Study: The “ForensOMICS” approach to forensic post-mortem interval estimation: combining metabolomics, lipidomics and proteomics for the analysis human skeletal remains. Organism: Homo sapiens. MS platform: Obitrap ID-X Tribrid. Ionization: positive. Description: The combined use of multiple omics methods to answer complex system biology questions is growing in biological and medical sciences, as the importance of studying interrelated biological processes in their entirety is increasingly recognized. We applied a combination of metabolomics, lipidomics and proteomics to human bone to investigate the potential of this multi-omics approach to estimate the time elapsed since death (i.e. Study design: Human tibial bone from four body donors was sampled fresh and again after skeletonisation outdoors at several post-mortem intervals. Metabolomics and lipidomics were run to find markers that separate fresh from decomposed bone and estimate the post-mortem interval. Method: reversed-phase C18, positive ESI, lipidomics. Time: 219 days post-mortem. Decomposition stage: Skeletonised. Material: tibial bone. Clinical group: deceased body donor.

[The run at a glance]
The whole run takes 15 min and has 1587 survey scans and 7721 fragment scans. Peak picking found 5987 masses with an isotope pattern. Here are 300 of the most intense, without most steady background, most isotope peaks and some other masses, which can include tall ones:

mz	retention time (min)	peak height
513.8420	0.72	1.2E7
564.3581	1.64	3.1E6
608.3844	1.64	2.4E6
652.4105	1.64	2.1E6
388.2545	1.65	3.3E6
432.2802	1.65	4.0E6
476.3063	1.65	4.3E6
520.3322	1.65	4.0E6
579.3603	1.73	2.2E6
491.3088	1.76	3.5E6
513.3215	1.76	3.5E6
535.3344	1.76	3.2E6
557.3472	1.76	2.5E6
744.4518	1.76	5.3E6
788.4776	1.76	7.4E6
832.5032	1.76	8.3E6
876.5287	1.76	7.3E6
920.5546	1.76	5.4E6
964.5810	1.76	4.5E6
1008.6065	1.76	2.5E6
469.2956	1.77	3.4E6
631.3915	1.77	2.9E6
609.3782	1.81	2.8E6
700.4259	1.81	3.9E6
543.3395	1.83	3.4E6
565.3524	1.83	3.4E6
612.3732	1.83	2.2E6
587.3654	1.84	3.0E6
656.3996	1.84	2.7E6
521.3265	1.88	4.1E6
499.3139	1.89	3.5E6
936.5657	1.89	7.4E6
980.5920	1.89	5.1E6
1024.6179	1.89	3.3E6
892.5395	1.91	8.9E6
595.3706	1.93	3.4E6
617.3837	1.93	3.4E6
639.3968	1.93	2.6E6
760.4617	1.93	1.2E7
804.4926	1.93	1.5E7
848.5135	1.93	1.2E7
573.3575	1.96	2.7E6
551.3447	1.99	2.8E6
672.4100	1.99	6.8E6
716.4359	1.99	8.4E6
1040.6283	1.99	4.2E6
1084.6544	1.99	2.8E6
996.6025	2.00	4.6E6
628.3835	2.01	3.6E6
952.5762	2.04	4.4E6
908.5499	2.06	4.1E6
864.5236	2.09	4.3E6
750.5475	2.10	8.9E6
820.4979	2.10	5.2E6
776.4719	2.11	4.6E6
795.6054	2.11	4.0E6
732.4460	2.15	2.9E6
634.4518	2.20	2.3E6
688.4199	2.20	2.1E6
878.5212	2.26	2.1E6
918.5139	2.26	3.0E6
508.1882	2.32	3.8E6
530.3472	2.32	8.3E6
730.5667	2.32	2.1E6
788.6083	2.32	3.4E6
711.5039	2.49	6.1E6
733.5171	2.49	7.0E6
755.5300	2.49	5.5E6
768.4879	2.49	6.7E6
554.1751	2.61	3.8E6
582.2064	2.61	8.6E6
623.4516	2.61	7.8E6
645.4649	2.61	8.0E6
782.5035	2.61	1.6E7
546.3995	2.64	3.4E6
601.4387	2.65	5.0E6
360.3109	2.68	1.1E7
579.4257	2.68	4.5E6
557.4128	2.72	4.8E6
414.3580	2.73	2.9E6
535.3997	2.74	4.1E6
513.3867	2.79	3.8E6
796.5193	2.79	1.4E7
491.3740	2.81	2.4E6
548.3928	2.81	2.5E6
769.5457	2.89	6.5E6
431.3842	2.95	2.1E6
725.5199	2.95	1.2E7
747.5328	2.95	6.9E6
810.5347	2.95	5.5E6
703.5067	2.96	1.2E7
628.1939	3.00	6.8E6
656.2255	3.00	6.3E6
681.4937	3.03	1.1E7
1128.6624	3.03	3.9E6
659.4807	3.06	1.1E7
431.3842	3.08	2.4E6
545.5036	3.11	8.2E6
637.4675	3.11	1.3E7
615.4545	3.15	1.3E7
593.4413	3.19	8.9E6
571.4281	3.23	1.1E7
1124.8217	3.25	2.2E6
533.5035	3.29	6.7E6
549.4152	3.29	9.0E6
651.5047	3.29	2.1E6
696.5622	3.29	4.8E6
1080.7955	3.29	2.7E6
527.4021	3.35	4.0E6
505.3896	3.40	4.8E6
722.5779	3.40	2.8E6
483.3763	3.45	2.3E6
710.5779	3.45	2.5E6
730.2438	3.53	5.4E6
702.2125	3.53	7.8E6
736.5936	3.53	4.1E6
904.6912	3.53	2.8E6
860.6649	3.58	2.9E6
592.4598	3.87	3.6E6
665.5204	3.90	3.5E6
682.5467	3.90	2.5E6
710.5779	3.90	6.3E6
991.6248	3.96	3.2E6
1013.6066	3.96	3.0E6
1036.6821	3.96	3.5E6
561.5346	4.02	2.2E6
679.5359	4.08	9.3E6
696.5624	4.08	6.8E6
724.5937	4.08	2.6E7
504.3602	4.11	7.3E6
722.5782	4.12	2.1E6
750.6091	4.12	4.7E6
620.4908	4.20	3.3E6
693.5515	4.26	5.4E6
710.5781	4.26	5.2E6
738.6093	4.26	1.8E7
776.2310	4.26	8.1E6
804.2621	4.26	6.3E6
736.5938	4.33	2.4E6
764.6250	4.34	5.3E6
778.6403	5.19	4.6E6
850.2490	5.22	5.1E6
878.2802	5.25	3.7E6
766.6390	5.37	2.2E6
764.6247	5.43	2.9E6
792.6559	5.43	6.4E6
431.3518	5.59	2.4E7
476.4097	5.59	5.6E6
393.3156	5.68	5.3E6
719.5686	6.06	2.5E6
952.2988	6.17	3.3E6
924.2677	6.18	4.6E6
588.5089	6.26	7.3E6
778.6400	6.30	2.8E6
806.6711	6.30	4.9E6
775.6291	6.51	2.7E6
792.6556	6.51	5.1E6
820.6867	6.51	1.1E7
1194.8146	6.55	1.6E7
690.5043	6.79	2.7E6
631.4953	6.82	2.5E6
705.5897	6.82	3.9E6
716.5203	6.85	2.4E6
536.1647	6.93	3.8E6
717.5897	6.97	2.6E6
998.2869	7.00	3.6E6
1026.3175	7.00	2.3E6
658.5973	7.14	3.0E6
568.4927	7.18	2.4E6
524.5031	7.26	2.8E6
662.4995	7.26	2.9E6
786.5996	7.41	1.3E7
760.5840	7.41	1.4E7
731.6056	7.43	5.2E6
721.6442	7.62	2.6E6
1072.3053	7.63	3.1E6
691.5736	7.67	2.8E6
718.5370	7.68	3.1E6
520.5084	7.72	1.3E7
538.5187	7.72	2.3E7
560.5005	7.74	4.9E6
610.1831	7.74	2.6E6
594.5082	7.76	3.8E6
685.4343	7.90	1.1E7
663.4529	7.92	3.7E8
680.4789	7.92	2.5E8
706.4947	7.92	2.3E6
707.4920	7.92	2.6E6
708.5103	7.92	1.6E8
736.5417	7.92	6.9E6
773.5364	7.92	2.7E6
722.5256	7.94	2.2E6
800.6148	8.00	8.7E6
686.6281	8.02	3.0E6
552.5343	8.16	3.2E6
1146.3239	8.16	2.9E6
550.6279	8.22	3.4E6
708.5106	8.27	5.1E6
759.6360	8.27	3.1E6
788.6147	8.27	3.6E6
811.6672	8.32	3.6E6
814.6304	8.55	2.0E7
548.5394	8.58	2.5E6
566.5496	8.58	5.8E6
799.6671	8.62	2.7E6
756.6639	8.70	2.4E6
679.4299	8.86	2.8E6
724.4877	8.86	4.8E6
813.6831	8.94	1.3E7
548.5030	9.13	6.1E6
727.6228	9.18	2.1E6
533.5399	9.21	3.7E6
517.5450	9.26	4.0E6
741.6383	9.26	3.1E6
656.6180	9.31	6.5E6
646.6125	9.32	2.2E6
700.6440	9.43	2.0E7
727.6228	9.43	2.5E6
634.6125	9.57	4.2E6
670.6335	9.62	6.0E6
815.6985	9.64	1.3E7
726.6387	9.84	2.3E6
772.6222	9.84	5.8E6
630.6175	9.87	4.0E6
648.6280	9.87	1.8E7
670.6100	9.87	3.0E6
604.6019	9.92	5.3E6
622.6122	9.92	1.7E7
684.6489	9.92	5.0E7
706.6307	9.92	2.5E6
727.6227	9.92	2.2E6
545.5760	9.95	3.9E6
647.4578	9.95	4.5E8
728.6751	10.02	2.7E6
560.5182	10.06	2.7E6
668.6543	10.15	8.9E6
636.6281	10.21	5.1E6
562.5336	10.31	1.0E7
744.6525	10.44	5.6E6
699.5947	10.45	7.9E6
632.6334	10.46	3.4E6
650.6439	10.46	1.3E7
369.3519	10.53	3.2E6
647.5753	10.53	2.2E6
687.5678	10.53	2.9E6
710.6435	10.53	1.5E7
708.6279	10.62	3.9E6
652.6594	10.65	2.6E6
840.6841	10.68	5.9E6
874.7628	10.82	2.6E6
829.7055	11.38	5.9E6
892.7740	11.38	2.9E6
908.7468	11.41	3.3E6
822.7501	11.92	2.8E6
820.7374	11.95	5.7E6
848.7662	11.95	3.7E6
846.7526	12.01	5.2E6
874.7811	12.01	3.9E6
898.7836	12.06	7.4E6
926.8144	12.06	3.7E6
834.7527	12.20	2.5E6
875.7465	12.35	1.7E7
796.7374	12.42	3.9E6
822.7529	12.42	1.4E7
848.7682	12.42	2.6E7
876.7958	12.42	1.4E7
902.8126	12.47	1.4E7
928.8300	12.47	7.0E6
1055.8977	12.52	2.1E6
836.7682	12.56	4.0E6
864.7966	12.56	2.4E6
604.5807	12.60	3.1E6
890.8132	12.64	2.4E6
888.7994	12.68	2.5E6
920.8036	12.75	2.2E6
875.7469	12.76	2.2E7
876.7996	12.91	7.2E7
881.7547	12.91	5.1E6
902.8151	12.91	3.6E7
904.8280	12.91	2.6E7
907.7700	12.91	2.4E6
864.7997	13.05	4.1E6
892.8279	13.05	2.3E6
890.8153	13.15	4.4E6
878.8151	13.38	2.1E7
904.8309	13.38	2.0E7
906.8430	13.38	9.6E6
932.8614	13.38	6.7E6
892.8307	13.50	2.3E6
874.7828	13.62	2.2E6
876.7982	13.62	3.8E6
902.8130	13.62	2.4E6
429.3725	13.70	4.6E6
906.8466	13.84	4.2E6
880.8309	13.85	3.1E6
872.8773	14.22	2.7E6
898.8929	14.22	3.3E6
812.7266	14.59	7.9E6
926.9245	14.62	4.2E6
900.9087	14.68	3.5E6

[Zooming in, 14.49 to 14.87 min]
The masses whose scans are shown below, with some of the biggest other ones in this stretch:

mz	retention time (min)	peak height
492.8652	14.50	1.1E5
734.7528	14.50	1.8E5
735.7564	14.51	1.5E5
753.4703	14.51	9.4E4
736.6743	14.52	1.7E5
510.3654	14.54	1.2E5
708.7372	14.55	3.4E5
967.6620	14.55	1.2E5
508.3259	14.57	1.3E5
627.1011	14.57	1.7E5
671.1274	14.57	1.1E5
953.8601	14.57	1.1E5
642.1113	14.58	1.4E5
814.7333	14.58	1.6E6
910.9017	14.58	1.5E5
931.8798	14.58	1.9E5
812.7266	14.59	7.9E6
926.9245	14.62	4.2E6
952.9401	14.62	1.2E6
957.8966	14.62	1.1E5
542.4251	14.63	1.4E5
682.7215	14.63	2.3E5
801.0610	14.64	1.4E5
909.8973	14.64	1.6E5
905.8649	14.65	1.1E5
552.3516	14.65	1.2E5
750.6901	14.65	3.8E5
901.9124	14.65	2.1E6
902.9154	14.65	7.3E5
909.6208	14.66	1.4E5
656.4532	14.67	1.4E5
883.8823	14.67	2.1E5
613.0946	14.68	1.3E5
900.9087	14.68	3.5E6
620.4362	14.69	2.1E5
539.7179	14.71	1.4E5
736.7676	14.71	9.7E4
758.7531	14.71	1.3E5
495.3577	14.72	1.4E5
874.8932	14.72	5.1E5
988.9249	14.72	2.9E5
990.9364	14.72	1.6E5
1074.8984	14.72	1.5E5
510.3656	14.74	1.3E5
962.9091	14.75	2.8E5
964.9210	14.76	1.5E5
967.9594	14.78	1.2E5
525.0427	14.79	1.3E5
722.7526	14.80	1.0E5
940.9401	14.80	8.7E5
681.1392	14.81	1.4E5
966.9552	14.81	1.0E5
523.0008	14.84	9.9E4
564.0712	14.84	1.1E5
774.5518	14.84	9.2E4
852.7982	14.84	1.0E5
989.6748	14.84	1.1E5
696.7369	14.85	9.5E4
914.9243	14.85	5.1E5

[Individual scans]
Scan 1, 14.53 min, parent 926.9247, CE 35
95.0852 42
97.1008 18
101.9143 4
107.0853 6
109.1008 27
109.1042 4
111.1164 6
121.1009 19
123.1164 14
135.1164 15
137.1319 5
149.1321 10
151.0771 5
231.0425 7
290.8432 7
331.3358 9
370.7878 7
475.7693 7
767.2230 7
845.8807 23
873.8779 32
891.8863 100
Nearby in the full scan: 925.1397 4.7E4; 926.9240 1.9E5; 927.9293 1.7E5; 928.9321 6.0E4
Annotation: Precursor loses H2O + NH3 to 891.8863. Fragment formulas: 891.8863 C62H115O2+, 873.8779 C62H113O+, 845.8807 C61H113+, 121.1009 C9H13+, 109.1008 C8H13+, 95.0852 C7H11+. Tentative composition C62H120NO3+. Confidence 0.61.

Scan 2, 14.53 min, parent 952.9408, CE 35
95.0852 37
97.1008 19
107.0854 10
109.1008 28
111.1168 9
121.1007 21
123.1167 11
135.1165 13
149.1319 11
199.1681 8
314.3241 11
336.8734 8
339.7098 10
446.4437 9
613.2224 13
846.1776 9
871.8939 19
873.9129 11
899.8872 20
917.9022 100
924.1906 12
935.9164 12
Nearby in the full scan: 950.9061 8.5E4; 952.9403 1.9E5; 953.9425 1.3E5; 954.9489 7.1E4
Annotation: Precursor loses H2O + NH3 to 917.9022. Low-mass fragments fit 135.1165 C10H15+, 121.1007 C9H13+, 109.1008 C8H13+, 97.1008 C7H13+, 95.0852 C7H11+.

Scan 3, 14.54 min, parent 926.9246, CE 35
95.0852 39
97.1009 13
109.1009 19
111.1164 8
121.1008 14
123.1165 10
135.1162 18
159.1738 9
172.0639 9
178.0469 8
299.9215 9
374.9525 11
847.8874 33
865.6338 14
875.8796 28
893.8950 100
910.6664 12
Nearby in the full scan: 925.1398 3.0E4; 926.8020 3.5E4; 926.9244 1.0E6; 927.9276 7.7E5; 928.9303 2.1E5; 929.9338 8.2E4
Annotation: Low-mass fragments fit 135.1162 C10H15+, 121.1008 C9H13+, 109.1009 C8H13+, 97.1009 C7H13+, 95.0852 C7H11+.

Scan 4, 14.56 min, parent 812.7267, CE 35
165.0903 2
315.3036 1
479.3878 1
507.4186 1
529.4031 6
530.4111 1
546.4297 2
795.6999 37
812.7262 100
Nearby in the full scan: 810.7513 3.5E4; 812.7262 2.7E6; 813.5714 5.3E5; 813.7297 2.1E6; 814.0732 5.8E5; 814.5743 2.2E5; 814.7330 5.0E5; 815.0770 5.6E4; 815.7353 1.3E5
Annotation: Precursor loses NH3 to 795.6999. Assigned ions: 795.6999 C56H91O2+, 529.4031 C37H53O2+, 165.0903 C10H13O2+. Tentative composition C56H94NO2+. Confidence 0.60.

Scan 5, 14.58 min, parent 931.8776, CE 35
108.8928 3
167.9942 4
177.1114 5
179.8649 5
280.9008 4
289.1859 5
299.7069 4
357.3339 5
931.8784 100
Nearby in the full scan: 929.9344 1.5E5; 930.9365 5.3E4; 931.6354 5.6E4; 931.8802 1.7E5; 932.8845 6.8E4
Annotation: Appears at about the same time as scan 1, and together they fit one molecule, C62H116O3, as [M+NH4]+ there and [M+Na]+ here. Going by this scan only: Tentative composition C59H115N2O5+. Another ion of the same compound would help confirm this.

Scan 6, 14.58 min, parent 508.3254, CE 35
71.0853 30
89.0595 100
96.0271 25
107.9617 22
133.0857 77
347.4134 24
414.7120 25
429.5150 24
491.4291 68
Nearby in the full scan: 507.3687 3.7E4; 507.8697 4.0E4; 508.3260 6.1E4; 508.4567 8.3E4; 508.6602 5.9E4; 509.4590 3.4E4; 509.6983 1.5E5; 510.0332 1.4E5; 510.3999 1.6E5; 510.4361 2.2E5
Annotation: Low-mass fragments fit 89.0595 C4H9O2+, 71.0853 C5H11+. Possible markers: 89.0595 (polyethylene glycol unit). The spectrum may be mixed.

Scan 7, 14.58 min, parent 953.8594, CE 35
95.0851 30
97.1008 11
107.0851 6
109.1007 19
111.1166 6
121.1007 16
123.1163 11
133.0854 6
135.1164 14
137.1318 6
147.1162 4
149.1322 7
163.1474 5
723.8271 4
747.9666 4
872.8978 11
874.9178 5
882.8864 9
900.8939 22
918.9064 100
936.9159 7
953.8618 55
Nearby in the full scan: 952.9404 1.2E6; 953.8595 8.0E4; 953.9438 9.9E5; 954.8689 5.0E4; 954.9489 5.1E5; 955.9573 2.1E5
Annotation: Low-mass fragments fit 135.1164 C10H15+, 123.1163 C9H15+, 121.1007 C9H13+, 109.1007 C8H13+, 95.0851 C7H11+. The spectrum may be mixed.

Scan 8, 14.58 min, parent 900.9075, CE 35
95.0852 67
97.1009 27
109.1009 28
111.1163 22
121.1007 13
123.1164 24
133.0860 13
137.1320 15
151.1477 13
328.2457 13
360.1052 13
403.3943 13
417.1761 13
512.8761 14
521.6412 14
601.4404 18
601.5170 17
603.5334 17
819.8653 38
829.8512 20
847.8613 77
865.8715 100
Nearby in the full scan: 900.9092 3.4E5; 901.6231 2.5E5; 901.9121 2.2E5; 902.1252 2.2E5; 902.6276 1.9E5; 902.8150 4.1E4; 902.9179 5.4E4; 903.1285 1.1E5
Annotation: Precursor loses H2O + NH3 to 865.8715. Tentative composition C60H118NO3+. Confidence 0.70.

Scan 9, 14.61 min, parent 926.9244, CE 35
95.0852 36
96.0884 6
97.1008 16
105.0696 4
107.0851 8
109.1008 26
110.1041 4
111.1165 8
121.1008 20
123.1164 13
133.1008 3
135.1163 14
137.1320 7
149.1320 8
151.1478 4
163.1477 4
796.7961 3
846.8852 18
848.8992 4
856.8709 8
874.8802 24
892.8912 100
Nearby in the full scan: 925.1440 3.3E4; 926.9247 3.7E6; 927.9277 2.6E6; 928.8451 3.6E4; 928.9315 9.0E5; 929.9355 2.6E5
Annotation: Low-mass fragments fit 135.1163 C10H15+, 121.1008 C9H13+, 109.1008 C8H13+, 97.1008 C7H13+, 95.0852 C7H11+.

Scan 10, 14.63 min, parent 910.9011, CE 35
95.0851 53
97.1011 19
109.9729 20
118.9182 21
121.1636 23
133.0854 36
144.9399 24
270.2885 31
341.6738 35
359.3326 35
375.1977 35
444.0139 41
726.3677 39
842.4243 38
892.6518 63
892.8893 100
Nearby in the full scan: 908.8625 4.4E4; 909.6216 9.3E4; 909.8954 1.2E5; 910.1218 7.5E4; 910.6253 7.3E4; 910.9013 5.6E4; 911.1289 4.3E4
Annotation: Precursor loses H2O to 892.8893. Low-mass fragments fit 97.1011 C7H13+, 95.0851 C7H11+. The spectrum may be mixed.

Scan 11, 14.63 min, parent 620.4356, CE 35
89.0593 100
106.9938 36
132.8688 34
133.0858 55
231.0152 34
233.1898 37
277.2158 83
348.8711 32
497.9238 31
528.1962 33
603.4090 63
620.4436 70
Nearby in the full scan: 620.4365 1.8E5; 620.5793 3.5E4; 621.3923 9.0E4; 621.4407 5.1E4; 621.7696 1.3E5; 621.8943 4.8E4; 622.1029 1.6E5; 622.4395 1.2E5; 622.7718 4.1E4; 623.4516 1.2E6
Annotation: Precursor loses NH3 to 603.4090. Fragments: 603.4090 C32H59O10+, 277.2158 C18H29O2+, 89.0593 C4H9O2+. Tentative composition C32H62NO10+. Confidence 0.59.
Structure candidates for C32H58O10 [M+NH4]+, most likely first:
CCCCCCCCc1ccc(OCCOCCOCCOCCOCCOCCOCCOCCOCCO)cc1: 0.17
none of these: 0.83

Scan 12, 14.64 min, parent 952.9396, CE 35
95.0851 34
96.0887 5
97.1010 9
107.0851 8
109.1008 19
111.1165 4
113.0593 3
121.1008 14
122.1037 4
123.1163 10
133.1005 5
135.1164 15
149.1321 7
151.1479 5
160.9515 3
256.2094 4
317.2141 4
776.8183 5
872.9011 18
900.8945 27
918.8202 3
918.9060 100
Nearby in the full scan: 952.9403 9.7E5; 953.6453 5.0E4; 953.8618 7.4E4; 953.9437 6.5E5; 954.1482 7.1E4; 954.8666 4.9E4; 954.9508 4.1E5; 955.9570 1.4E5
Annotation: Low-mass fragments fit 135.1164 C10H15+, 123.1163 C9H15+, 121.1008 C9H13+, 109.1008 C8H13+, 95.0851 C7H11+.

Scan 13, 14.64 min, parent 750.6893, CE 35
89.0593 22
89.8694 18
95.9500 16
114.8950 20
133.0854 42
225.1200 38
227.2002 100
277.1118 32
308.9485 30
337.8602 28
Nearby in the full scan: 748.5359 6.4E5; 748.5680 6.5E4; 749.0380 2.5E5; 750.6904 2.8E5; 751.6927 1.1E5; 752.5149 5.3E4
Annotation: Low-mass fragments fit 89.0593 C4H9O2+. Possible markers: 89.0593 (polyethylene glycol unit).

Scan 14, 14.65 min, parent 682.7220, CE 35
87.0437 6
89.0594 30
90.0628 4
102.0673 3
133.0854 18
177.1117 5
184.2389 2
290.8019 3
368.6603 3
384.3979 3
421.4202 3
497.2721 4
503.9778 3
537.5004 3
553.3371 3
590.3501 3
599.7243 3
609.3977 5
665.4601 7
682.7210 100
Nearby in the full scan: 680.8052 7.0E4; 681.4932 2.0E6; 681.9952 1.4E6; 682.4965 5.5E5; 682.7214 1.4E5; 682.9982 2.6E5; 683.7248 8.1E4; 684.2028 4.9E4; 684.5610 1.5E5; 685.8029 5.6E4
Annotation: Low-mass fragments fit 89.0594 C4H9O2+, 87.0437 C4H7O2+. Possible markers: 89.0594 (polyethylene glycol unit). The spectrum may be mixed.

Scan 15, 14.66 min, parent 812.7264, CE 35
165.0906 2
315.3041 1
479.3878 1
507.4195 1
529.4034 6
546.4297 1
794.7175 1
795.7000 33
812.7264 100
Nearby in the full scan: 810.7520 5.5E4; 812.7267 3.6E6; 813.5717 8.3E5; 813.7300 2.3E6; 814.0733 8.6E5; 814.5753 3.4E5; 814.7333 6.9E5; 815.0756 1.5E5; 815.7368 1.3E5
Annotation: Precursor loses NH3 to 795.7000. Peaks explained: 795.7000 C56H91O2+, 546.4297 C37H56NO2+, 529.4034 C37H53O2+, 165.0906 C10H13O2+. Tentative composition C56H94NO2+. Confidence 0.60.

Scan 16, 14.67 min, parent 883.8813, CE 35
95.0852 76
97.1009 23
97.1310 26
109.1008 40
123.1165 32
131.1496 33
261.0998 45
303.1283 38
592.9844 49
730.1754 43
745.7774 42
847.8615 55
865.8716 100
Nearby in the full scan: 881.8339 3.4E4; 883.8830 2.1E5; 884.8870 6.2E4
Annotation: Precursor loses H2O to 865.8716, 2 H2O to 847.8615. Tentative composition C60H115O3+.

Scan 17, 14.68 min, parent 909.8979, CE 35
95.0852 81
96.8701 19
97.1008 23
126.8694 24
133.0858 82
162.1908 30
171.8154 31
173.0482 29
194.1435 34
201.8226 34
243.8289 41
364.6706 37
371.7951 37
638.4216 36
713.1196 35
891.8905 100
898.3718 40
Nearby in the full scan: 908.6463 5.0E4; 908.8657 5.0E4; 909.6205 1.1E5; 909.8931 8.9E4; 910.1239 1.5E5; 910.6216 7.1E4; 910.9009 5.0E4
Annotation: Elutes with scan 1, and the two masses fit one molecule, C62H116O3, as [M+NH4]+ there and [M+H]+ here. Going by this scan only: Tentative composition C57H117N2O5+. Another ion of the same compound would help confirm this. The spectrum may be mixed.

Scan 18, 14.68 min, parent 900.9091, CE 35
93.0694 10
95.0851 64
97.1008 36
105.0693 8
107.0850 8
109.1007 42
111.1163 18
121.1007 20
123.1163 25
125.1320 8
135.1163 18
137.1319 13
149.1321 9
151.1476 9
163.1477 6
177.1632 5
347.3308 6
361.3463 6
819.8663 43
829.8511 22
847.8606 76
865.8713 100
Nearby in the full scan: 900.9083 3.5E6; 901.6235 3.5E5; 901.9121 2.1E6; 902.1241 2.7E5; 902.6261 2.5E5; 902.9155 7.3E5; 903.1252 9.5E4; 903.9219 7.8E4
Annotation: Precursor loses H2O + NH3 to 865.8713. Assigned product ions: 865.8713 C60H113O2+, 847.8606 C60H111O+, 95.0851 C7H11+. Tentative composition C60H118NO3+. Confidence 0.70.

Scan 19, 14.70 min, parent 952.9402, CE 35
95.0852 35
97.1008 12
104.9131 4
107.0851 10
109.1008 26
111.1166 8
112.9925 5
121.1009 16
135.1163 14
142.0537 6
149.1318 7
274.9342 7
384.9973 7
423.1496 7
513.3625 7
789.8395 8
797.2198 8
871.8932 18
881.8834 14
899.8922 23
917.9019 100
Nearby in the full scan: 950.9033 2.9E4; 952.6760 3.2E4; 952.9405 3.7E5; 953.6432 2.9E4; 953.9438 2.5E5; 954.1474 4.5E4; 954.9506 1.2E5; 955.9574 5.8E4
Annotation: Precursor loses H2O + NH3 to 917.9019. Low-mass fragments fit 135.1163 C10H15+, 121.1009 C9H13+, 109.1008 C8H13+, 97.1008 C7H13+, 95.0852 C7H11+.

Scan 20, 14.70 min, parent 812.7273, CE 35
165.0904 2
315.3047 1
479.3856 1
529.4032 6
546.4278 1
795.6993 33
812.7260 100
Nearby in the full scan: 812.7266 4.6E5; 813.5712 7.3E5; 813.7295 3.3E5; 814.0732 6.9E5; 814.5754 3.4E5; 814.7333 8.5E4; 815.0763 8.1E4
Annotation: Precursor loses NH3 to 795.6993. Fragment formulas: 795.6993 C56H91O2+, 529.4032 C37H53O2+, 165.0904 C10H13O2+. Tentative composition C56H94NO2+. Confidence 0.60.

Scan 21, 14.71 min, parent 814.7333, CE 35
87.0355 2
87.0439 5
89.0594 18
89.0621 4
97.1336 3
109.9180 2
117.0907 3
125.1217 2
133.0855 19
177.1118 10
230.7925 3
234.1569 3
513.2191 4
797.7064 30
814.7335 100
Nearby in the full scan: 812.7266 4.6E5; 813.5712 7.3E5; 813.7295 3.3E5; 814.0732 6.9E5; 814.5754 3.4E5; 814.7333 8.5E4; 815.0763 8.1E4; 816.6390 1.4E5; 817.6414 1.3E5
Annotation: Precursor loses NH3 to 797.7064. Low-mass fragments fit 117.0907 C6H13O2+, 89.0594 C4H9O2+, 87.0439 C4H7O2+. Possible markers: 89.0594 (polyethylene glycol unit). The spectrum may be mixed.

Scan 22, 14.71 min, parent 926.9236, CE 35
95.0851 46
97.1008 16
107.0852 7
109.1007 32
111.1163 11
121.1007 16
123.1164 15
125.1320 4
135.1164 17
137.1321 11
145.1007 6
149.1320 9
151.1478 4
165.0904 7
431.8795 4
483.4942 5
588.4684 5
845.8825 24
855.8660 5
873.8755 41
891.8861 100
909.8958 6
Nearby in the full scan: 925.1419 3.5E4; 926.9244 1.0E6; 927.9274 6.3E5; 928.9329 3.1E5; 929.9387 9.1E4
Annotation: Precursor loses H2O + NH3 to 891.8861. Assigned product ions: 891.8861 C62H115O2+, 873.8755 C62H113O+, 95.0851 C7H11+. Tentative composition C62H120NO3+. Confidence 0.61.

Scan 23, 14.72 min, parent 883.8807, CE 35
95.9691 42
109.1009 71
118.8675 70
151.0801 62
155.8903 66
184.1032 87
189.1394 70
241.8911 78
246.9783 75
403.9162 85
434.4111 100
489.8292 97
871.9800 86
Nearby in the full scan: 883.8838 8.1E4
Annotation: Tentative composition C60H115O3+. A better scan would help confirm this. Much of the strong signal is not assigned to this ion.

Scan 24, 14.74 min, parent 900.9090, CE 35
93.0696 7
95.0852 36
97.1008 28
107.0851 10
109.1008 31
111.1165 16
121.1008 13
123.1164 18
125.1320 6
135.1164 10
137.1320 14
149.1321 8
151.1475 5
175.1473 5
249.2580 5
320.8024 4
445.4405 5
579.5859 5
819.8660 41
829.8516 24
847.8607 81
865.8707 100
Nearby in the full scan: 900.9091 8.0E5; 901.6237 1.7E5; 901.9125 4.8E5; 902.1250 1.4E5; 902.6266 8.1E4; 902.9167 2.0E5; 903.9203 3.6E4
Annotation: Precursor loses H2O + NH3 to 865.8707. Tentative composition C60H118NO3+. Confidence 0.70.

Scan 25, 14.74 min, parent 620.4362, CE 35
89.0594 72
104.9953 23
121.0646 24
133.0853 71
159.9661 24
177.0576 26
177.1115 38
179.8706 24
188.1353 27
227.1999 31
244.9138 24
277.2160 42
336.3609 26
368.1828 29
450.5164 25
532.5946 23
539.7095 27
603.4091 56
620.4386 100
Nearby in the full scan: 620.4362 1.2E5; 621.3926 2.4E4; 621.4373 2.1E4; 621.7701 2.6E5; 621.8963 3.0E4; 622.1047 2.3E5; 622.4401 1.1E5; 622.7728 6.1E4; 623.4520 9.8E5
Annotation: Precursor loses NH3 to 603.4091. Ion formula C32H62NO10+; adduct and structure open. Confidence 0.97. Class: Benzene and substituted derivatives. A better scan would help confirm this.

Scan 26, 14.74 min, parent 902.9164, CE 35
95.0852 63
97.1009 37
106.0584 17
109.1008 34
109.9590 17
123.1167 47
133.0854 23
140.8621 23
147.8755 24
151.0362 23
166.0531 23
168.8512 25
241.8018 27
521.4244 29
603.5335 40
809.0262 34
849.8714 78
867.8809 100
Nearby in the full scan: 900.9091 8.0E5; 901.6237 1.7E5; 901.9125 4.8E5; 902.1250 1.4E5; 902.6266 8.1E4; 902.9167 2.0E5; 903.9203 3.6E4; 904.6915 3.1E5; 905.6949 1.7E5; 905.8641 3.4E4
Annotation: Precursor loses H2O + NH3 to 867.8809. Tentative composition C60H118NO3+. What was isolated is the M+2 isotope of that ion.

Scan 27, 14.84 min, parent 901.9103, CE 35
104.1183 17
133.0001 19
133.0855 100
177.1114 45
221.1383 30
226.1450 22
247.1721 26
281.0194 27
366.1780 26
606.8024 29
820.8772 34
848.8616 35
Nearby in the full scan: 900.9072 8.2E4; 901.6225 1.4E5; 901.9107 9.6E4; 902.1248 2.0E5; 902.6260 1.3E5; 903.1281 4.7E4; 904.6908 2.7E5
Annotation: Tentative composition C60H118NO3+. What was isolated is the M+1 isotope of that ion. The spectrum may be mixed.

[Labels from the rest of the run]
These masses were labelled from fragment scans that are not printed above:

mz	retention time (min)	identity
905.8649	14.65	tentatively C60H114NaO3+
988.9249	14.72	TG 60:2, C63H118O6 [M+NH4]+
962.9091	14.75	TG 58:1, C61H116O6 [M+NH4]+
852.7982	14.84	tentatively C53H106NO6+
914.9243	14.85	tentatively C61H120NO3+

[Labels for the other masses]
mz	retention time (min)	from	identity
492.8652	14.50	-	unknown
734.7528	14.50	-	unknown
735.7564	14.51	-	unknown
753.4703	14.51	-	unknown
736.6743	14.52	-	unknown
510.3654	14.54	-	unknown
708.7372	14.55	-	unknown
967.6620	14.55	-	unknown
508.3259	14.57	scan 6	unknown
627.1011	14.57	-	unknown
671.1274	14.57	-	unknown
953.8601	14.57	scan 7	unknown
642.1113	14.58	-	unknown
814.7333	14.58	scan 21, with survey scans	probably an isotope peak of 812.7266
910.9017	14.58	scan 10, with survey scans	probably an isotope peak of 909.8973
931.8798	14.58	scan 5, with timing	tentatively C59H115N2O5+, though it may just be [M+Na]+ of the molecule that gives 926.9245 (tentatively C62H116O3)
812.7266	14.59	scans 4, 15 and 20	tentatively C56H94NO2+
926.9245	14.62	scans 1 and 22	tentatively C62H120NO3+
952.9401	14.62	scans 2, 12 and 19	unknown
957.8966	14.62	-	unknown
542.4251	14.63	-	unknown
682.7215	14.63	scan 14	unknown
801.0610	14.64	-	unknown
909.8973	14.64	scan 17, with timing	tentatively C57H117N2O5+ (the spectrum may be mixed), though it may just be [M+H]+ of the molecule that gives 926.9245 (tentatively C62H116O3)
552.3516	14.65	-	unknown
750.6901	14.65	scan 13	unknown
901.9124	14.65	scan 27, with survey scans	probably an isotope peak of 900.9087
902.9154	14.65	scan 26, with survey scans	probably an isotope peak of 900.9087
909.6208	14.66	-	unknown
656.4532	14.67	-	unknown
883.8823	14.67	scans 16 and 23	tentatively C60H115O3+
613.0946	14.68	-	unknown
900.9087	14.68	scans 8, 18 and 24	tentatively C60H118NO3+
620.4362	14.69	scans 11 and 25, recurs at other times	tentatively C32H62NO10+ (perhaps background, or a peak's tail)
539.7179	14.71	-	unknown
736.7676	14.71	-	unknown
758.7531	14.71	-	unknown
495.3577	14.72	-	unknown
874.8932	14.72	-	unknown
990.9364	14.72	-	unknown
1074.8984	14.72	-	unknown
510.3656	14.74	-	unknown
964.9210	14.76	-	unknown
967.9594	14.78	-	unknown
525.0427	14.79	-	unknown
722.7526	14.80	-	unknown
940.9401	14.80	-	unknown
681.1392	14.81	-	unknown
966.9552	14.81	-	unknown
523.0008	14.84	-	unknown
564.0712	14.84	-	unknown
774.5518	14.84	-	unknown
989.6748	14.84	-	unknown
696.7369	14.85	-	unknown